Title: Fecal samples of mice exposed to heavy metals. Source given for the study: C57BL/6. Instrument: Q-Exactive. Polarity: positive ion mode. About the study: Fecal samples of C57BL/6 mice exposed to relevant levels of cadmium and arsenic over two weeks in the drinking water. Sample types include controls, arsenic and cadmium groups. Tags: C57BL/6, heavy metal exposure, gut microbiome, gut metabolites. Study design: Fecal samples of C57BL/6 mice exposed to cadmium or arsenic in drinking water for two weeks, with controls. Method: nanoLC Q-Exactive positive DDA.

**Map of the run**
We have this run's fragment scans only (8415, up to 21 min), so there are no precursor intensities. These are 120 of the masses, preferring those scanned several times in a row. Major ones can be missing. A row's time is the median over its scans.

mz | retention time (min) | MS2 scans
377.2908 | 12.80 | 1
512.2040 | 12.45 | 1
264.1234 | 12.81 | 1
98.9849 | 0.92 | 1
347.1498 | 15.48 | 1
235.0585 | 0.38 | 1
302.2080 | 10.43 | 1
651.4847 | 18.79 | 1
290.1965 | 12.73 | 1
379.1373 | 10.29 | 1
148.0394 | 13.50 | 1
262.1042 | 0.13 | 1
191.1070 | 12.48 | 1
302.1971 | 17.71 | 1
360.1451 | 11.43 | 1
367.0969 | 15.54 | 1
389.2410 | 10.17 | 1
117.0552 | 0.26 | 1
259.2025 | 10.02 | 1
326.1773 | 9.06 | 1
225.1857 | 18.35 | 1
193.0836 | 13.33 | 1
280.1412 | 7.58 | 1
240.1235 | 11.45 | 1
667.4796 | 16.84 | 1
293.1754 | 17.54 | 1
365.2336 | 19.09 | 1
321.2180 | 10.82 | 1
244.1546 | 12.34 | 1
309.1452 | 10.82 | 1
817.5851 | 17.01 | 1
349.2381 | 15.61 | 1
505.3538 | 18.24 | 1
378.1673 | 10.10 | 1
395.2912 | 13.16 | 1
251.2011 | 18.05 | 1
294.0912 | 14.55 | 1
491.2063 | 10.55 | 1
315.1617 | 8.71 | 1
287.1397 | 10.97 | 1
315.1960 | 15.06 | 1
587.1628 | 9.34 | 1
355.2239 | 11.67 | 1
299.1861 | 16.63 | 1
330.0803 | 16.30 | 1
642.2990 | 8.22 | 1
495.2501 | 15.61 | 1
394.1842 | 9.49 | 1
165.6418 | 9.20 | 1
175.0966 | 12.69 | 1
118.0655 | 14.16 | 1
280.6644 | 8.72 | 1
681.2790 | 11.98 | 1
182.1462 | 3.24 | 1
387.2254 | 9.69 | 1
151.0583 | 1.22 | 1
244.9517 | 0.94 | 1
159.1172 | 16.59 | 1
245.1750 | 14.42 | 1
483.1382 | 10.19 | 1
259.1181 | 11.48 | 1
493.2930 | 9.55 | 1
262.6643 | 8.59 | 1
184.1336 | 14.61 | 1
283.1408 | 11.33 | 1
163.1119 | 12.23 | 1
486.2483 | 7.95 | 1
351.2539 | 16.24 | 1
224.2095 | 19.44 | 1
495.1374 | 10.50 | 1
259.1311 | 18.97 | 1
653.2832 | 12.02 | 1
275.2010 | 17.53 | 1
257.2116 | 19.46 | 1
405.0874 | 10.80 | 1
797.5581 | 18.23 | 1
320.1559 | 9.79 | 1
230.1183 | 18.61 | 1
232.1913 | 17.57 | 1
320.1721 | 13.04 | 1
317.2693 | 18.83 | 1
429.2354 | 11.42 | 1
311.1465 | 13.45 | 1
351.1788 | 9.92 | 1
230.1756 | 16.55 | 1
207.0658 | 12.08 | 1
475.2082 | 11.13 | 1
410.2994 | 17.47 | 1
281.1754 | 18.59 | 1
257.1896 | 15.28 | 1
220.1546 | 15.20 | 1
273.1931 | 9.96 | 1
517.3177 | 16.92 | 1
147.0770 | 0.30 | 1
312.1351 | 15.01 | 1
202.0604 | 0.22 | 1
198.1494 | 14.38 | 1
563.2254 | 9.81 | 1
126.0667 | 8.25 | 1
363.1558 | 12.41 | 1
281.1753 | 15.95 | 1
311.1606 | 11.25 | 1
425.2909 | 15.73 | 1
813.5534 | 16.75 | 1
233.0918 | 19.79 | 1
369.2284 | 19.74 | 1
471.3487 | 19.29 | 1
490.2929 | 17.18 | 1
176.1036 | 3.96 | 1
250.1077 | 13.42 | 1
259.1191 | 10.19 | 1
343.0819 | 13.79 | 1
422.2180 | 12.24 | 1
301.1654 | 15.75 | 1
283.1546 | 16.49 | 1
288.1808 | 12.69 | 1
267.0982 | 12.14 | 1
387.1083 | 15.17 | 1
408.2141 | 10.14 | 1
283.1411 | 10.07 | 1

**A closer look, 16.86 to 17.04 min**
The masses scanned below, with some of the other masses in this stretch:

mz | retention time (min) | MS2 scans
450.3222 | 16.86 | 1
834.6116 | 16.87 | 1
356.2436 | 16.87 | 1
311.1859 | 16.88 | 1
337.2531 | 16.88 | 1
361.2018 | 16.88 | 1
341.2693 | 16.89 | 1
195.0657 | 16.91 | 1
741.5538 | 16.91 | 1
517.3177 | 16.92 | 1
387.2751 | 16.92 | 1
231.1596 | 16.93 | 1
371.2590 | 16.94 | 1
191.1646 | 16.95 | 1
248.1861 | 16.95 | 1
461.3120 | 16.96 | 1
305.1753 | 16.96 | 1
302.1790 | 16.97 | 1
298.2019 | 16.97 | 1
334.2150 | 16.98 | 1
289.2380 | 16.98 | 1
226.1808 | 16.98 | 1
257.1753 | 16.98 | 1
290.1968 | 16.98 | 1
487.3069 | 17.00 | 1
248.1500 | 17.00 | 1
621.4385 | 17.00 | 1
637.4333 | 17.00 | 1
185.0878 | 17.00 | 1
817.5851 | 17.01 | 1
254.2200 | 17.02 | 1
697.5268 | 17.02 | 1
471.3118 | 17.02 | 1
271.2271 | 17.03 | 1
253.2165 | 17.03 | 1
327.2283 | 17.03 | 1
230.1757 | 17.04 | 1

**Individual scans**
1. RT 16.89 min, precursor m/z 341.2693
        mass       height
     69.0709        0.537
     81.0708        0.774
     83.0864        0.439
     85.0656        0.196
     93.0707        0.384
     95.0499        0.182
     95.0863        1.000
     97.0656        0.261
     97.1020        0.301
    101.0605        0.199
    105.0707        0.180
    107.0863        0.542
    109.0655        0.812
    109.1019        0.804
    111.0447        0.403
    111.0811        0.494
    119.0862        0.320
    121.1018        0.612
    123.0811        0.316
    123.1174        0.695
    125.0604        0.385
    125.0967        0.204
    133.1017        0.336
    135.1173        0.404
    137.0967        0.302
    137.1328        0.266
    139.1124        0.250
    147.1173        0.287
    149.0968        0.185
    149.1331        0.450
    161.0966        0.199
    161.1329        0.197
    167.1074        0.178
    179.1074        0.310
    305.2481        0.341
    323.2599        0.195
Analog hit: FA 20:2 | [M+H]+ | delta +31.9898 | +O2. Likely C20H36O4, observed as [M+H]+. Treat the relationship as a lead only.
Fragment ions: m/z 323.2599 C20H35O3+ (H2O lost); m/z 305.2481 C20H33O2+ (2 H2O lost); m/z 179.1074 C11H15O2+; m/z 167.1074 C10H15O2+ (C10H22O2 lost); m/z 161.1329 C12H17+; m/z 149.1331 C11H17+ (C9H20O4 lost); m/z 147.1173 C11H15+; m/z 137.1328 C10H17+; m/z 137.0967 C9H13O+; m/z 135.1173 C10H15+; m/z 133.1017 C10H13+; m/z 125.0604 C7H9O2+; m/z 123.1174 C9H15+; m/z 123.0811 C8H11O+; m/z 121.1018 C9H13+; m/z 119.0862 C9H11+; m/z 111.0811 C7H11O+; m/z 111.0447 C6H7O2+; m/z 109.1019 C8H13+; m/z 109.0655 C7H9O+; m/z 107.0863 C8H11+; m/z 105.0707 C8H9+; m/z 97.1020 C7H13+; m/z 97.0656 C6H9O+; m/z 95.0863 C7H11+; m/z 93.0707 C7H9+; m/z 85.0656 C5H9O+; m/z 83.0864 C6H11+; m/z 81.0708 C6H9+

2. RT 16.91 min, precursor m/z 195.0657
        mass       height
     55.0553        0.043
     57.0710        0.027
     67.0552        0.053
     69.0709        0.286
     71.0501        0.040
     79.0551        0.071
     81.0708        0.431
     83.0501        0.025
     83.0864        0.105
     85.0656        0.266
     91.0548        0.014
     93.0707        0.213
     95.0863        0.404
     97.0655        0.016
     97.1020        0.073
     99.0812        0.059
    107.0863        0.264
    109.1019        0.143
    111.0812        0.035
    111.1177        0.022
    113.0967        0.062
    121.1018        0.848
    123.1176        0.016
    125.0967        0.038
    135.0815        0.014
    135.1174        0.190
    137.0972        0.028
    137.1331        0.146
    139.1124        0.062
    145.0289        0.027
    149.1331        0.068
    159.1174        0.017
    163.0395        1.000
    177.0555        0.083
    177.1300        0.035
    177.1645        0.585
Ion C10H11O4+, likely [M+H]+ of C10H10O4; structure open.

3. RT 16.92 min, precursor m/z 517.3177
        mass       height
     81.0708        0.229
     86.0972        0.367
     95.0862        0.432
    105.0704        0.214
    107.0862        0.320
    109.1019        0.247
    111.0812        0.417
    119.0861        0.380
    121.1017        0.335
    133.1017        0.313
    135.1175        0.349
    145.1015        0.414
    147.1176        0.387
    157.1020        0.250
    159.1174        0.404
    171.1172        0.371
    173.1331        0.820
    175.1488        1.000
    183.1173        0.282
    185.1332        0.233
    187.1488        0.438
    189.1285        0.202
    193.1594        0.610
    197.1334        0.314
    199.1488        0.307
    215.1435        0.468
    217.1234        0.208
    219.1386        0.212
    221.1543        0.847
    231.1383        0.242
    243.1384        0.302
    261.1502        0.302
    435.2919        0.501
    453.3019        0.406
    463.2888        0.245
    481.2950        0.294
Losses from the precursor: 3 H2O to 463.2888, CH2O2 + H2O to 453.3019. Fragments with one fitting formula: 173.1331 C13H17+, 171.1172 C13H15+, 159.1174 C12H15+, 157.1020 C12H13+, 147.1176 C11H15+, 145.1015 C11H13+, 135.1175 C10H15+, 133.1017 C10H13+, 121.1017 C9H13+, 119.0861 C9H11+, 111.0812 C7H11O+, 109.1019 C8H13+, 107.0862 C8H11+, 105.0704 C8H9+, 95.0862 C7H11+, 86.0972 C5H12N+, 81.0708 C6H9+.

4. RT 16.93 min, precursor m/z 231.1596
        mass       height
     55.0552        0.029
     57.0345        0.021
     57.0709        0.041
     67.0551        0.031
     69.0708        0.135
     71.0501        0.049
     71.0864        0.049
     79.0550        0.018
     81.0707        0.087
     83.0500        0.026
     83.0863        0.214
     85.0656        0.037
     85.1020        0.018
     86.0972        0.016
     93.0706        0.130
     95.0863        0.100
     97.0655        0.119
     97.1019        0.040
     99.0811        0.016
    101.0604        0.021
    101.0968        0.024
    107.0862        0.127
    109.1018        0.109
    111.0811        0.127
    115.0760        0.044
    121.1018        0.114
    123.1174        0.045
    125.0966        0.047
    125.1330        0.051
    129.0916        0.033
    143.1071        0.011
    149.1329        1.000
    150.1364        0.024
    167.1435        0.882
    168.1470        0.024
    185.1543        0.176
Composition C12H23O4+; not identified further. Likely class: Fatty Acyls.
Fragment ions: m/z 185.1543 C11H21O2+ (CH2O2 lost); m/z 167.1435 C11H19O+ (CH2O2 + H2O lost); m/z 149.1329 C11H17+; m/z 125.1330 C9H17+ (C3H6O4 lost); m/z 125.0966 C8H13O+ (C4H10O3 lost); m/z 123.1174 C9H15+ (C3H8O4 lost); m/z 121.1018 C9H13+; m/z 115.0760 C6H11O2+ (C6H12O2 lost); m/z 111.0811 C7H11O+ (C5H12O3 lost); m/z 109.1018 C8H13+ (C4H10O4 lost); m/z 107.0862 C8H11+; m/z 97.0655 C6H9O+ (C6H14O3 lost); m/z 95.0863 C7H11+ (C5H12O4 lost); m/z 93.0706 C7H9+; m/z 83.0863 C6H11+ (C6H12O4 lost); m/z 81.0707 C6H9+ (C6H14O4 lost); m/z 71.0864 C5H11+ (C7H12O4 lost); m/z 71.0501 C4H7O+ (C8H16O3 lost); m/z 69.0708 C5H9+ (C7H14O4 lost); m/z 57.0709 C4H9+ (C8H14O4 lost)

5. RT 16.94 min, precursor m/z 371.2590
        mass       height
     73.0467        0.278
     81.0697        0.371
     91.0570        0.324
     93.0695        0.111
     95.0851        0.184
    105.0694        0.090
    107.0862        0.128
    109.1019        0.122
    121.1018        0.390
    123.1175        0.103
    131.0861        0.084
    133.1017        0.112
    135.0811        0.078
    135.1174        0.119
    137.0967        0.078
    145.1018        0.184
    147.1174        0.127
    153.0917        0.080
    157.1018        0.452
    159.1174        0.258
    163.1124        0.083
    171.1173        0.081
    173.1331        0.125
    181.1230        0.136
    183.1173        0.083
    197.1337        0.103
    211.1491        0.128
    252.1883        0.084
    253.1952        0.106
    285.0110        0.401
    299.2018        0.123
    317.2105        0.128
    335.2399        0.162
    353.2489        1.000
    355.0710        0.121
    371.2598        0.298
Composition C24H35O3+; not identified further. Likely class: Steroids and steroid derivatives.
Fragment ions: m/z 371.2598 C24H35O3+ precursor; m/z 353.2489 C24H33O2+ (H2O lost); m/z 335.2399 C24H31O+ (2 H2O lost); m/z 299.2018 C20H27O2+ (C4H8O lost); m/z 211.1491 C16H19+ (C8H16O3 lost); m/z 197.1337 C15H17+ (C9H18O3 lost); m/z 183.1173 C14H15+ (C10H20O3 lost); m/z 181.1230 C11H17O2+ (C13H18O lost); m/z 173.1331 C13H17+ (C11H18O3 lost); m/z 171.1173 C13H15+; m/z 163.1124 C11H15O+; m/z 159.1174 C12H15+; m/z 157.1018 C12H13+; m/z 153.0917 C9H13O2+; m/z 147.1174 C11H15+; m/z 145.1018 C11H13+; m/z 137.0967 C9H13O+; m/z 135.1174 C10H15+; m/z 135.0811 C9H11O+; m/z 133.1017 C10H13+; m/z 131.0861 C10H11+; m/z 123.1175 C9H15+; m/z 121.1018 C9H13+; m/z 109.1019 C8H13+; m/z 107.0862 C8H11+; m/z 95.0851 C7H11+; m/z 93.0695 C7H9+; m/z 81.0697 C6H9+

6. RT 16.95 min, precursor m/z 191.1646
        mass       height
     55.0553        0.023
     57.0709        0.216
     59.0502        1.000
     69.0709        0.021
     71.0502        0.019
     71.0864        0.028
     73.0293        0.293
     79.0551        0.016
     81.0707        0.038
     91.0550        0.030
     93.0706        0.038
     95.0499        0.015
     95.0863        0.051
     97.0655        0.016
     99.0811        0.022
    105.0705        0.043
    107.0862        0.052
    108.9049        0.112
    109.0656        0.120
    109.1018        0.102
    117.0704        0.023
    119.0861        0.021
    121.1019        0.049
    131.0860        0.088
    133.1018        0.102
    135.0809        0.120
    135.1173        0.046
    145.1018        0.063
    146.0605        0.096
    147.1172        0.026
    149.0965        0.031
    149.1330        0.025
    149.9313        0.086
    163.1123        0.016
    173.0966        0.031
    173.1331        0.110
Ion C10H23O3+, likely [M+H]+ of C10H22O3; structure open.
Fragment ions: m/z 121.1019 C9H13+; m/z 109.1018 C8H13+; m/z 107.0862 C8H11+; m/z 95.0863 C7H11+; m/z 73.0293 C3H5O2+; m/z 59.0502 C3H7O+ (C7H16O2 lost); m/z 57.0709 C4H9+ (C6H14O3 lost)
Ranked candidates for C10H22O3 [M+H]+: 1-(1-butoxypropan-2-yloxy)propan-2-ol, CCCCOCC(C)OCC(C)O 8%; 3-(3-butoxypropoxy)propan-1-ol, CCCCOCCCOCCCO (in silico) 4%; not listed 88%

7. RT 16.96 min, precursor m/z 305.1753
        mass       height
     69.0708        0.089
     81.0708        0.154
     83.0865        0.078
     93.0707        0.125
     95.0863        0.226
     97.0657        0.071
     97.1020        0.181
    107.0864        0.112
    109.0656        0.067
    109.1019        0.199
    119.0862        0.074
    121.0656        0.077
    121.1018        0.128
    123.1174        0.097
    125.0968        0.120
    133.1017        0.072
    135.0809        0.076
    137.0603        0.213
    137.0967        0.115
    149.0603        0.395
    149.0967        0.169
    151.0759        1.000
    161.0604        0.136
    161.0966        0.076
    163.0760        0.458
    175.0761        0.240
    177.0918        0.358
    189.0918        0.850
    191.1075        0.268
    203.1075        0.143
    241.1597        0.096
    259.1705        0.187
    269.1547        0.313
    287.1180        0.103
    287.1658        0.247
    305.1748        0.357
Composition C18H25O4+; not identified further.
Fragment ions: m/z 305.1748 C18H25O4+ precursor; m/z 287.1658 C18H23O3+ (H2O lost); m/z 269.1547 C18H21O2+ (2 H2O lost); m/z 259.1705 C17H23O2+ (CH2O2 lost); m/z 241.1597 C17H21O+ (CH2O2 + H2O lost); m/z 203.1075 C13H15O2+ (C5H10O2 lost); m/z 191.1075 C12H15O2+ (C6H10O2 lost); m/z 189.0918 C12H13O2+ (C6H12O2 lost); m/z 177.0918 C11H13O2+ (C7H12O2 lost); m/z 175.0761 C11H11O2+ (C7H14O2 lost); m/z 163.0760 C10H11O2+ (C8H14O2 lost); m/z 161.0966 C11H13O+ (C7H12O3 lost); m/z 161.0604 C10H9O2+ (C8H16O2 lost); m/z 151.0759 C9H11O2+ (C9H14O2 lost); m/z 149.0967 C10H13O+ (C8H12O3 lost); m/z 149.0603 C9H9O2+ (C9H16O2 lost); m/z 137.0967 C9H13O+ (C9H12O3 lost); m/z 137.0603 C8H9O2+ (C10H16O2 lost); m/z 135.0809 C9H11O+ (C9H14O3 lost); m/z 133.1017 C10H13+ (C8H12O4 lost); m/z 125.0968 C8H13O+ (C10H12O3 lost); m/z 123.1174 C9H15+ (C9H10O4 lost); m/z 121.1018 C9H13+ (C9H12O4 lost); m/z 121.0656 C8H9O+ (C10H16O3 lost); m/z 119.0862 C9H11+ (C9H14O4 lost); m/z 109.1019 C8H13+ (C10H12O4 lost); m/z 109.0656 C7H9O+ (C11H16O3 lost); m/z 107.0864 C8H11+ (C10H14O4 lost); m/z 97.1020 C7H13+; m/z 97.0657 C6H9O+; m/z 95.0863 C7H11+; m/z 93.0707 C7H9+; m/z 83.0865 C6H11+; m/z 81.0708 C6H9+; m/z 69.0708 C5H9+

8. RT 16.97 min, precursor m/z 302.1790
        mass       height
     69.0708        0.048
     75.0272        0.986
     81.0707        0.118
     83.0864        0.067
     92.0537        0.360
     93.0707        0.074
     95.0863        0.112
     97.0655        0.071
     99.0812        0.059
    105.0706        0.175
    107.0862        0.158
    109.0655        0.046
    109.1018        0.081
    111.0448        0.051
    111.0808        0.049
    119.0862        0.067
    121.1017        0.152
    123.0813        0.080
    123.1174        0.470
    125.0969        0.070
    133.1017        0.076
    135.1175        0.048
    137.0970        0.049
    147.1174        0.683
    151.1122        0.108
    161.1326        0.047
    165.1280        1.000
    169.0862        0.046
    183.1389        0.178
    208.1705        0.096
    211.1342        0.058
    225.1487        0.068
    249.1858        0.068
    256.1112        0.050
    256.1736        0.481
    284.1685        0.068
Ion C15H28NO3S+, likely [M+H]+ of C15H27NO3S; structure open.
Fragment ions: m/z 284.1685 C15H26NO2S+ (H2O lost); m/z 256.1736 C14H26NOS+ (CH2O2 lost); m/z 211.1342 C12H19O3+ (C3H9NS lost); m/z 208.1705 C13H22NO+ (C2H6O2S lost); m/z 183.1389 C11H19O2+ (C4H9NOS lost); m/z 169.0862 C9H13O3+ (C6H15NS lost); m/z 165.1280 C11H17O+ (C4H11NO2S lost); m/z 161.1326 C12H17+; m/z 151.1122 C10H15O+ (C5H13NO2S lost); m/z 147.1174 C11H15+; m/z 137.0970 C9H13O+ (C6H15NO2S lost); m/z 135.1175 C10H15+ (C5H13NO3S lost); m/z 133.1017 C10H13+; m/z 125.0969 C8H13O+ (C7H15NO2S lost); m/z 123.1174 C9H15+ (C6H13NO3S lost); m/z 123.0813 C8H11O+ (C7H17NO2S lost); m/z 121.1017 C9H13+ (C6H15NO3S lost); m/z 119.0862 C9H11+; m/z 111.0808 C7H11O+ (C8H17NO2S lost); m/z 111.0448 C6H7O2+ (C9H21NOS lost); m/z 109.1018 C8H13+ (C7H15NO3S lost); m/z 109.0655 C7H9O+ (C8H19NO2S lost); m/z 107.0862 C8H11+ (C7H17NO3S lost); m/z 105.0706 C8H9+; m/z 99.0812 C6H11O+; m/z 97.0655 C6H9O+; m/z 95.0863 C7H11+; m/z 93.0707 C7H9+; m/z 92.0537 C3H10NS+; m/z 83.0864 C6H11+; m/z 81.0707 C6H9+; m/z 75.0272 C3H7S+; m/z 69.0708 C5H9+

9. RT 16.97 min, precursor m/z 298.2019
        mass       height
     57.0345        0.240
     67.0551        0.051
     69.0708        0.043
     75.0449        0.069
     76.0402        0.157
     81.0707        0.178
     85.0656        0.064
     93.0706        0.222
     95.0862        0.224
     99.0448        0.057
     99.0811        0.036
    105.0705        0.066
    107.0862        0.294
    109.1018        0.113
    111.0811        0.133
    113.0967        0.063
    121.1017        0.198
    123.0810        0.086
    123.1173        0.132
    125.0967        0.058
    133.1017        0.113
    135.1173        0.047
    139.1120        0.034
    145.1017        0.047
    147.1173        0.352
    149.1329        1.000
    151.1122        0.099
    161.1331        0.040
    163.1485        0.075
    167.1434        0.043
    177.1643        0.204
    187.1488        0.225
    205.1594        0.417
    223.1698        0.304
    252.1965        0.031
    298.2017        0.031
Composition C16H28NO4+; not identified further.
Fragment ions: m/z 298.2017 C16H28NO4+ precursor; m/z 223.1698 C14H23O2+ (C2H5NO2 lost); m/z 205.1594 C14H21O+ (C2H7NO3 lost); m/z 187.1488 C14H19+; m/z 177.1643 C13H21+ (C3H7NO4 lost); m/z 167.1434 C11H19O+ (C5H9NO3 lost); m/z 163.1485 C12H19+ (C4H9NO4 lost); m/z 151.1122 C10H15O+ (C6H13NO3 lost); m/z 149.1329 C11H17+ (C5H11NO4 lost); m/z 147.1173 C11H15+ (C5H13NO4 lost); m/z 145.1017 C11H13+; m/z 135.1173 C10H15+ (C6H13NO4 lost); m/z 133.1017 C10H13+ (C6H15NO4 lost); m/z 125.0967 C8H13O+ (C8H15NO3 lost); m/z 123.1173 C9H15+ (C7H13NO4 lost); m/z 123.0810 C8H11O+ (C8H17NO3 lost); m/z 121.1017 C9H13+ (C7H15NO4 lost); m/z 113.0967 C7H13O+ (C9H15NO3 lost); m/z 111.0811 C7H11O+ (C9H17NO3 lost); m/z 109.1018 C8H13+ (C8H15NO4 lost); m/z 107.0862 C8H11+ (C8H17NO4 lost); m/z 105.0705 C8H9+ (C8H19NO4 lost); m/z 99.0448 C5H7O2+ (C11H21NO2 lost); m/z 95.0862 C7H11+; m/z 93.0706 C7H9+; m/z 85.0656 C5H9O+; m/z 81.0707 C6H9+; m/z 76.0402 C2H6NO2+; m/z 75.0449 C3H7O2+; m/z 69.0708 C5H9+; m/z 67.0551 C5H7+; m/z 57.0345 C3H5O+

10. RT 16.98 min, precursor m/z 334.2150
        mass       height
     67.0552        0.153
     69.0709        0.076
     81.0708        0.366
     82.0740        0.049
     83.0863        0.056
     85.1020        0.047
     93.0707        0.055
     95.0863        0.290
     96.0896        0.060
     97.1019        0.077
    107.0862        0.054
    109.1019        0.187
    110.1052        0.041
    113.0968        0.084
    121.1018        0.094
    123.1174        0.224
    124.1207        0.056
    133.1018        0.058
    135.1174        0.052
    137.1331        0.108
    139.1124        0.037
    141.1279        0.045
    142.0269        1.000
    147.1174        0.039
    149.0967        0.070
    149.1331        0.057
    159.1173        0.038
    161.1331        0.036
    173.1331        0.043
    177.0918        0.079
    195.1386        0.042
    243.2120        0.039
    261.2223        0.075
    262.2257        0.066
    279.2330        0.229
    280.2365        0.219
Fragments with one fitting formula: 149.1331 C11H17+, 149.0967 C10H13O+, 137.1331 C10H17+, 135.1174 C10H15+, 133.1018 C10H13+, 123.1174 C9H15+, 121.1018 C9H13+, 113.0968 C7H13O+, 109.1019 C8H13+, 107.0862 C8H11+, 97.1019 C7H13+, 95.0863 C7H11+, 93.0707 C7H9+, 83.0863 C6H11+, 81.0708 C6H9+, 69.0709 C5H9+, 67.0552 C5H7+.

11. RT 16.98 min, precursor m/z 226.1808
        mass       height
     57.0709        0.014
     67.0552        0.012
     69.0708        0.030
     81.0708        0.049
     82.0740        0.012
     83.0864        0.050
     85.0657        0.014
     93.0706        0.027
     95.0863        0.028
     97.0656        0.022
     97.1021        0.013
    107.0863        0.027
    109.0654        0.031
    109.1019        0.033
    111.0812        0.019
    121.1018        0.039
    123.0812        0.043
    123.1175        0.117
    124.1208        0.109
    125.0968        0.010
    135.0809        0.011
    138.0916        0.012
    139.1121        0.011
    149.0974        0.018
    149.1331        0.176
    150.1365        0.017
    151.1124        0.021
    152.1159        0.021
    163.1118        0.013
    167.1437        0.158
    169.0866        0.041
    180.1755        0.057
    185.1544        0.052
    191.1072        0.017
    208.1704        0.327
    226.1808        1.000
Composition C13H24NO2+; not identified further.
Fragment ions: m/z 226.1808 C13H24NO2+ precursor; m/z 208.1704 C13H22NO+ (H2O lost); m/z 185.1544 C11H21O2+ (C2H3N lost); m/z 180.1755 C12H22N+ (CH2O2 lost); m/z 167.1437 C11H19O+ (C2H5NO lost); m/z 151.1124 C10H15O+ (C3H9NO lost); m/z 149.1331 C11H17+ (C2H7NO2 lost); m/z 149.0974 C10H13O+; m/z 123.1175 C9H15+ (C4H9NO2 lost); m/z 123.0812 C8H11O+ (C5H13NO lost); m/z 121.1018 C9H13+ (C4H11NO2 lost); m/z 111.0812 C7H11O+ (C6H13NO lost); m/z 109.1019 C8H13+ (C5H11NO2 lost); m/z 109.0654 C7H9O+ (C6H15NO lost); m/z 107.0863 C8H11+ (C5H13NO2 lost); m/z 97.0656 C6H9O+ (C7H15NO lost); m/z 95.0863 C7H11+ (C6H13NO2 lost); m/z 93.0706 C7H9+ (C6H15NO2 lost); m/z 85.0657 C5H9O+ (C8H15NO lost); m/z 83.0864 C6H11+ (C7H13NO2 lost); m/z 81.0708 C6H9+ (C7H15NO2 lost); m/z 69.0708 C5H9+ (C8H15NO2 lost); m/z 57.0709 C4H9+ (C9H15NO2 lost)

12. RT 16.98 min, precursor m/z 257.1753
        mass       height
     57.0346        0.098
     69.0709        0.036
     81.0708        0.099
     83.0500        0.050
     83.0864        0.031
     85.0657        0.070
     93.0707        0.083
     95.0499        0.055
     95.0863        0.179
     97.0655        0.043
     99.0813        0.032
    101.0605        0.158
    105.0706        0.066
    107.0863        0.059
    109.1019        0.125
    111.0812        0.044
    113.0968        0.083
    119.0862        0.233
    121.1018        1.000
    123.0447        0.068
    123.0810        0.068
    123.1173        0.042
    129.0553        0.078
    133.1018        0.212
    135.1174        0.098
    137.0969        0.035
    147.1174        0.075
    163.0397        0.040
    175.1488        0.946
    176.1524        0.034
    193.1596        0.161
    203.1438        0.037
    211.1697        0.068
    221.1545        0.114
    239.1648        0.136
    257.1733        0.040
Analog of Dodecanedioic acid (O=C(O)CCCCCCCCCCC(=O)O); mass difference +26.0157, +C2H2. Formula C14H24O4, [M+H]+. The scaffold is a hypothesis.
Fragment ions: m/z 257.1733 C14H25O4+ precursor; m/z 239.1648 C14H23O3+ (H2O lost); m/z 221.1545 C14H21O2+ (2 H2O lost); m/z 211.1697 C13H23O2+ (CH2O2 lost); m/z 203.1438 C14H19O+ (3 H2O lost); m/z 193.1596 C13H21O+ (CH2O2 + H2O lost); m/z 175.1488 C13H19+; m/z 147.1174 C11H15+; m/z 137.0969 C9H13O+ (C5H12O3 lost); m/z 135.1174 C10H15+ (C4H10O4 lost); m/z 133.1018 C10H13+; m/z 123.1173 C9H15+ (C5H10O4 lost); m/z 123.0810 C8H11O+ (C6H14O3 lost); m/z 121.1018 C9H13+ (C5H12O4 lost); m/z 119.0862 C9H11+; m/z 111.0812 C7H11O+ (C7H14O3 lost); m/z 109.1019 C8H13+ (C6H12O4 lost); m/z 107.0863 C8H11+ (C6H14O4 lost); m/z 105.0706 C8H9+; m/z 101.0605 C5H9O2+ (C9H16O2 lost); m/z 99.0813 C6H11O+ (C8H14O3 lost); m/z 97.0655 C6H9O+ (C8H16O3 lost); m/z 95.0863 C7H11+ (C7H14O4 lost); m/z 93.0707 C7H9+ (C7H16O4 lost); m/z 85.0657 C5H9O+ (C9H16O3 lost); m/z 83.0864 C6H11+ (C8H14O4 lost); m/z 83.0500 C5H7O+ (C9H18O3 lost); m/z 81.0708 C6H9+ (C8H16O4 lost); m/z 69.0709 C5H9+ (C9H16O4 lost); m/z 57.0346 C3H5O+

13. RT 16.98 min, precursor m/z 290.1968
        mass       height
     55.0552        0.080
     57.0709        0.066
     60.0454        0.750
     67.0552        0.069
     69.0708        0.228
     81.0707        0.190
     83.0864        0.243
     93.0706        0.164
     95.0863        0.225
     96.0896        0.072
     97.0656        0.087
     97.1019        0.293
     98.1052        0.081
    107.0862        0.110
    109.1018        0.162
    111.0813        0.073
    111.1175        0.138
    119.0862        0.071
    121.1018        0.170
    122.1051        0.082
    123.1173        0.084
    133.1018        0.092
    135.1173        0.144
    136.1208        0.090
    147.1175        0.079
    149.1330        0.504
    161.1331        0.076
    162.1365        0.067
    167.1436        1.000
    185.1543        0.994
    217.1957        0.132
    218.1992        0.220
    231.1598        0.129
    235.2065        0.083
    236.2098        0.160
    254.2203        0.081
Composition C14H28NO5+; not identified further.
Fragment ions: m/z 231.1598 C12H23O4+ (C2H5NO lost); m/z 185.1543 C11H21O2+ (C3H7NO3 lost); m/z 167.1436 C11H19O+ (C3H9NO4 lost); m/z 161.1331 C12H17+; m/z 149.1330 C11H17+; m/z 147.1175 C11H15+; m/z 135.1173 C10H15+; m/z 133.1018 C10H13+; m/z 123.1173 C9H15+ (C5H13NO5 lost); m/z 121.1018 C9H13+; m/z 119.0862 C9H11+; m/z 111.1175 C8H15+ (C6H13NO5 lost); m/z 111.0813 C7H11O+ (C7H17NO4 lost); m/z 109.1018 C8H13+ (C6H15NO5 lost); m/z 107.0862 C8H11+; m/z 97.1019 C7H13+ (C7H15NO5 lost); m/z 97.0656 C6H9O+ (C8H19NO4 lost); m/z 95.0863 C7H11+ (C7H17NO5 lost); m/z 93.0706 C7H9+; m/z 83.0864 C6H11+; m/z 81.0707 C6H9+; m/z 69.0708 C5H9+; m/z 67.0552 C5H7+; m/z 57.0709 C4H9+; m/z 55.0552 C4H7+

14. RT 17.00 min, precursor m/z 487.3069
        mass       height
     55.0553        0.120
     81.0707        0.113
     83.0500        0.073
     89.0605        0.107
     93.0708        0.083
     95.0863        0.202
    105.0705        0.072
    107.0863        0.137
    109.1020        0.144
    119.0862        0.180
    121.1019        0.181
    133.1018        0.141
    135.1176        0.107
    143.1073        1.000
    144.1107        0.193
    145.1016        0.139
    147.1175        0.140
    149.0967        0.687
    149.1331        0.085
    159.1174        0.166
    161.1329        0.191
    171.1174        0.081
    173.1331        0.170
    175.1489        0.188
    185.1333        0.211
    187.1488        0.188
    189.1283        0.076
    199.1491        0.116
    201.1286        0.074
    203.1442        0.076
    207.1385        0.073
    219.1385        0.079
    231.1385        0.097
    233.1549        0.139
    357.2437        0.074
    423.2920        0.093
Ion formula probably C29H43O6+.
Fragment ions: m/z 423.2920 C28H39O3+ (CH2O2 + H2O lost); m/z 357.2437 C23H33O3+ (C6H10O3 lost); m/z 233.1549 C15H21O2+; m/z 231.1385 C15H19O2+; m/z 219.1385 C14H19O2+; m/z 207.1385 C13H19O2+; m/z 203.1442 C14H19O+; m/z 201.1286 C14H17O+; m/z 199.1491 C15H19+; m/z 189.1283 C13H17O+; m/z 187.1488 C14H19+; m/z 185.1333 C14H17+; m/z 175.1489 C13H19+; m/z 173.1331 C13H17+; m/z 171.1174 C13H15+; m/z 161.1329 C12H17+; m/z 159.1174 C12H15+; m/z 149.1331 C11H17+; m/z 149.0967 C10H13O+; m/z 147.1175 C11H15+; m/z 145.1016 C11H13+; m/z 143.1073 C8H15O2+; m/z 135.1176 C10H15+; m/z 133.1018 C10H13+; m/z 121.1019 C9H13+; m/z 119.0862 C9H11+; m/z 109.1020 C8H13+; m/z 107.0863 C8H11+; m/z 105.0705 C8H9+; m/z 95.0863 C7H11+; m/z 93.0708 C7H9+; m/z 83.0500 C5H7O+; m/z 81.0707 C6H9+; m/z 55.0553 C4H7+

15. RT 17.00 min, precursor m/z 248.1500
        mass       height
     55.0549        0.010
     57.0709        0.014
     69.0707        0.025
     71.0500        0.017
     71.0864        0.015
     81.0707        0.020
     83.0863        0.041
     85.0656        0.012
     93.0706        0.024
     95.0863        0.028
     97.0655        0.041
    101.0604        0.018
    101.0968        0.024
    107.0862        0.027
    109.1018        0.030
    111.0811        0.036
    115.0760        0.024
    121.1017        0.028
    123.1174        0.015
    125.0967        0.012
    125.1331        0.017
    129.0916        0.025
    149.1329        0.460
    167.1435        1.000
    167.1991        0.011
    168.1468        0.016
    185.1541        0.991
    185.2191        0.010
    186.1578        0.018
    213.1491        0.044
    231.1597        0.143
Ion formula probably C11H22NO5+. The call may need more than this one scan.

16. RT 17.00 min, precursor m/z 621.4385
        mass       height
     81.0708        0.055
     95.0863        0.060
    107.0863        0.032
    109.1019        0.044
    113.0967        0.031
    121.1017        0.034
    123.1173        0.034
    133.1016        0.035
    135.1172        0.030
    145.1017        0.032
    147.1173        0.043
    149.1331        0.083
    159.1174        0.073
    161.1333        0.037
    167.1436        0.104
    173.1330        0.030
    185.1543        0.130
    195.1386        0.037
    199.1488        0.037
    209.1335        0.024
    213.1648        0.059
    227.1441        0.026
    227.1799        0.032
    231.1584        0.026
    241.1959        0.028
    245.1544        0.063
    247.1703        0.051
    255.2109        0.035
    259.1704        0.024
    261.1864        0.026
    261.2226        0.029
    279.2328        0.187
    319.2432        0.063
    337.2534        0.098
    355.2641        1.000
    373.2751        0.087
Ion C36H61O8+, likely [M+H]+ of C36H60O8; structure open. Likely class: Steroids and steroid derivatives.
Fragment ions: m/z 373.2751 C24H37O3+; m/z 355.2641 C24H35O2+; m/z 337.2534 C24H33O+; m/z 319.2432 C24H31+; m/z 279.2328 C18H31O2+; m/z 247.1703 C16H23O2+; m/z 245.1544 C16H21O2+; m/z 213.1648 C16H21+; m/z 185.1543 C11H21O2+; m/z 167.1436 C11H19O+; m/z 159.1174 C12H15+; m/z 149.1331 C11H17+; m/z 147.1173 C11H15+; m/z 109.1019 C8H13+; m/z 95.0863 C7H11+; m/z 81.0708 C6H9+
Ranked candidates for C36H60O8 [M+H]+: CC(CCC(=O)O)C1CCC2C3C(O)CC4CC(OC(=O)CCCCCCCCCCC(=O)O)CCC4(C)C3CC(O)C12C (in silico) 19%; not listed 81%

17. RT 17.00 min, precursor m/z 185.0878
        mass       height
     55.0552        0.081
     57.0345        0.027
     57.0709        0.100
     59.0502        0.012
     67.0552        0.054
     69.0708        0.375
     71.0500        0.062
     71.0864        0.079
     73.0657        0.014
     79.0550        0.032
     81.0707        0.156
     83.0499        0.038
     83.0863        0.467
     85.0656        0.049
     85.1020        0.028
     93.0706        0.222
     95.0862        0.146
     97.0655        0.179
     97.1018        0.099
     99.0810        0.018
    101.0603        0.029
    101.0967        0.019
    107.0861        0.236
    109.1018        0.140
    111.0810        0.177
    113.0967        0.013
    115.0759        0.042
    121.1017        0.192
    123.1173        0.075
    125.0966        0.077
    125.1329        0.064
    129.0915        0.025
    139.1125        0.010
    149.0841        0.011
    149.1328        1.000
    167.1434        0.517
Fragments with one fitting formula: 125.0966 C8H13O+, 123.1173 C9H15+, 121.1017 C9H13+, 111.0810 C7H11O+, 109.1018 C8H13+, 107.0861 C8H11+.

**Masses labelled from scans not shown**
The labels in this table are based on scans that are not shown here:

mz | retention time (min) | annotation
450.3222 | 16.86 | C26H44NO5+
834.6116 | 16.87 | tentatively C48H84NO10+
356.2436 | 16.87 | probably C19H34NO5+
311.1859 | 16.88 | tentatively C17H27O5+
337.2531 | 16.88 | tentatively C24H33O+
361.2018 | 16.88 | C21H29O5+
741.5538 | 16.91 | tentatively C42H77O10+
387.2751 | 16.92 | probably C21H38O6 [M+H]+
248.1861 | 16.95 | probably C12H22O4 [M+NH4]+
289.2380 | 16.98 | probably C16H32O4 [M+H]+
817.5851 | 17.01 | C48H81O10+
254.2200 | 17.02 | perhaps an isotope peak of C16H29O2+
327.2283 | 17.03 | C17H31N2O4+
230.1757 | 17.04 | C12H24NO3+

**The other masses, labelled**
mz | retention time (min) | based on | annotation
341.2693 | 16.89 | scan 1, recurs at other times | probably C20H36O4 [M+H]+ (perhaps background, or a peak's tail)
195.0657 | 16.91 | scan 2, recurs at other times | probably C10H10O4 [M+H]+ (perhaps background, or a peak's tail)
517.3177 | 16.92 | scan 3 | unknown
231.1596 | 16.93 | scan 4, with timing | probably [M+H]+ of the molecule that gives 248.1861 (C12H22O4)
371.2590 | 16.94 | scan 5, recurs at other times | C24H35O3+ (perhaps background, or a peak's tail)
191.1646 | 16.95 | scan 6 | probably C10H22O3 [M+H]+
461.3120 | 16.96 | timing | probably [2M+H]+ of the molecule that gives 248.1861 (C12H22O4)
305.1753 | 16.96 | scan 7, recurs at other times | C18H25O4+ (perhaps background, or a peak's tail)
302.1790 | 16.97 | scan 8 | probably C15H27NO3S [M+H]+
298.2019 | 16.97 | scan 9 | C16H28NO4+
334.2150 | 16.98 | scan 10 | unknown
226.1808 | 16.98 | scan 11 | C13H24NO2+
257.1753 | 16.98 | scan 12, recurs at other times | probably C14H24O4 [M+H]+ (perhaps background, or a peak's tail)
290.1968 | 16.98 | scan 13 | C14H28NO5+
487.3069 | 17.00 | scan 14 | tentatively C29H43O6+
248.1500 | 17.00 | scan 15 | tentatively C11H22NO5+
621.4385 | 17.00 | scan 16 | probably C36H60O8 [M+H]+
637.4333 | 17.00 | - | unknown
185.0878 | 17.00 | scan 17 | unknown
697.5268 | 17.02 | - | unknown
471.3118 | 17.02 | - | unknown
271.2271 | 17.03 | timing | probably [M+H-H2O]+ of the molecule that gives 289.2380 (C16H32O4)
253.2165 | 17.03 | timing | probably [M+H-2H2O]+ of the molecule that gives 289.2380 (C16H32O4)

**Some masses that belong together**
- At 16.95 min, 3 masses probably come from one molecule, C12H22O4: 248.1861 [M+NH4]+, 231.1596 [M+H]+ and 461.3120 [2M+H]+.
- At 16.98 min, 3 masses probably come from one molecule, C16H32O4: 289.2380 [M+H]+, 271.2271 [M+H-H2O]+ and 253.2165 [M+H-2H2O]+.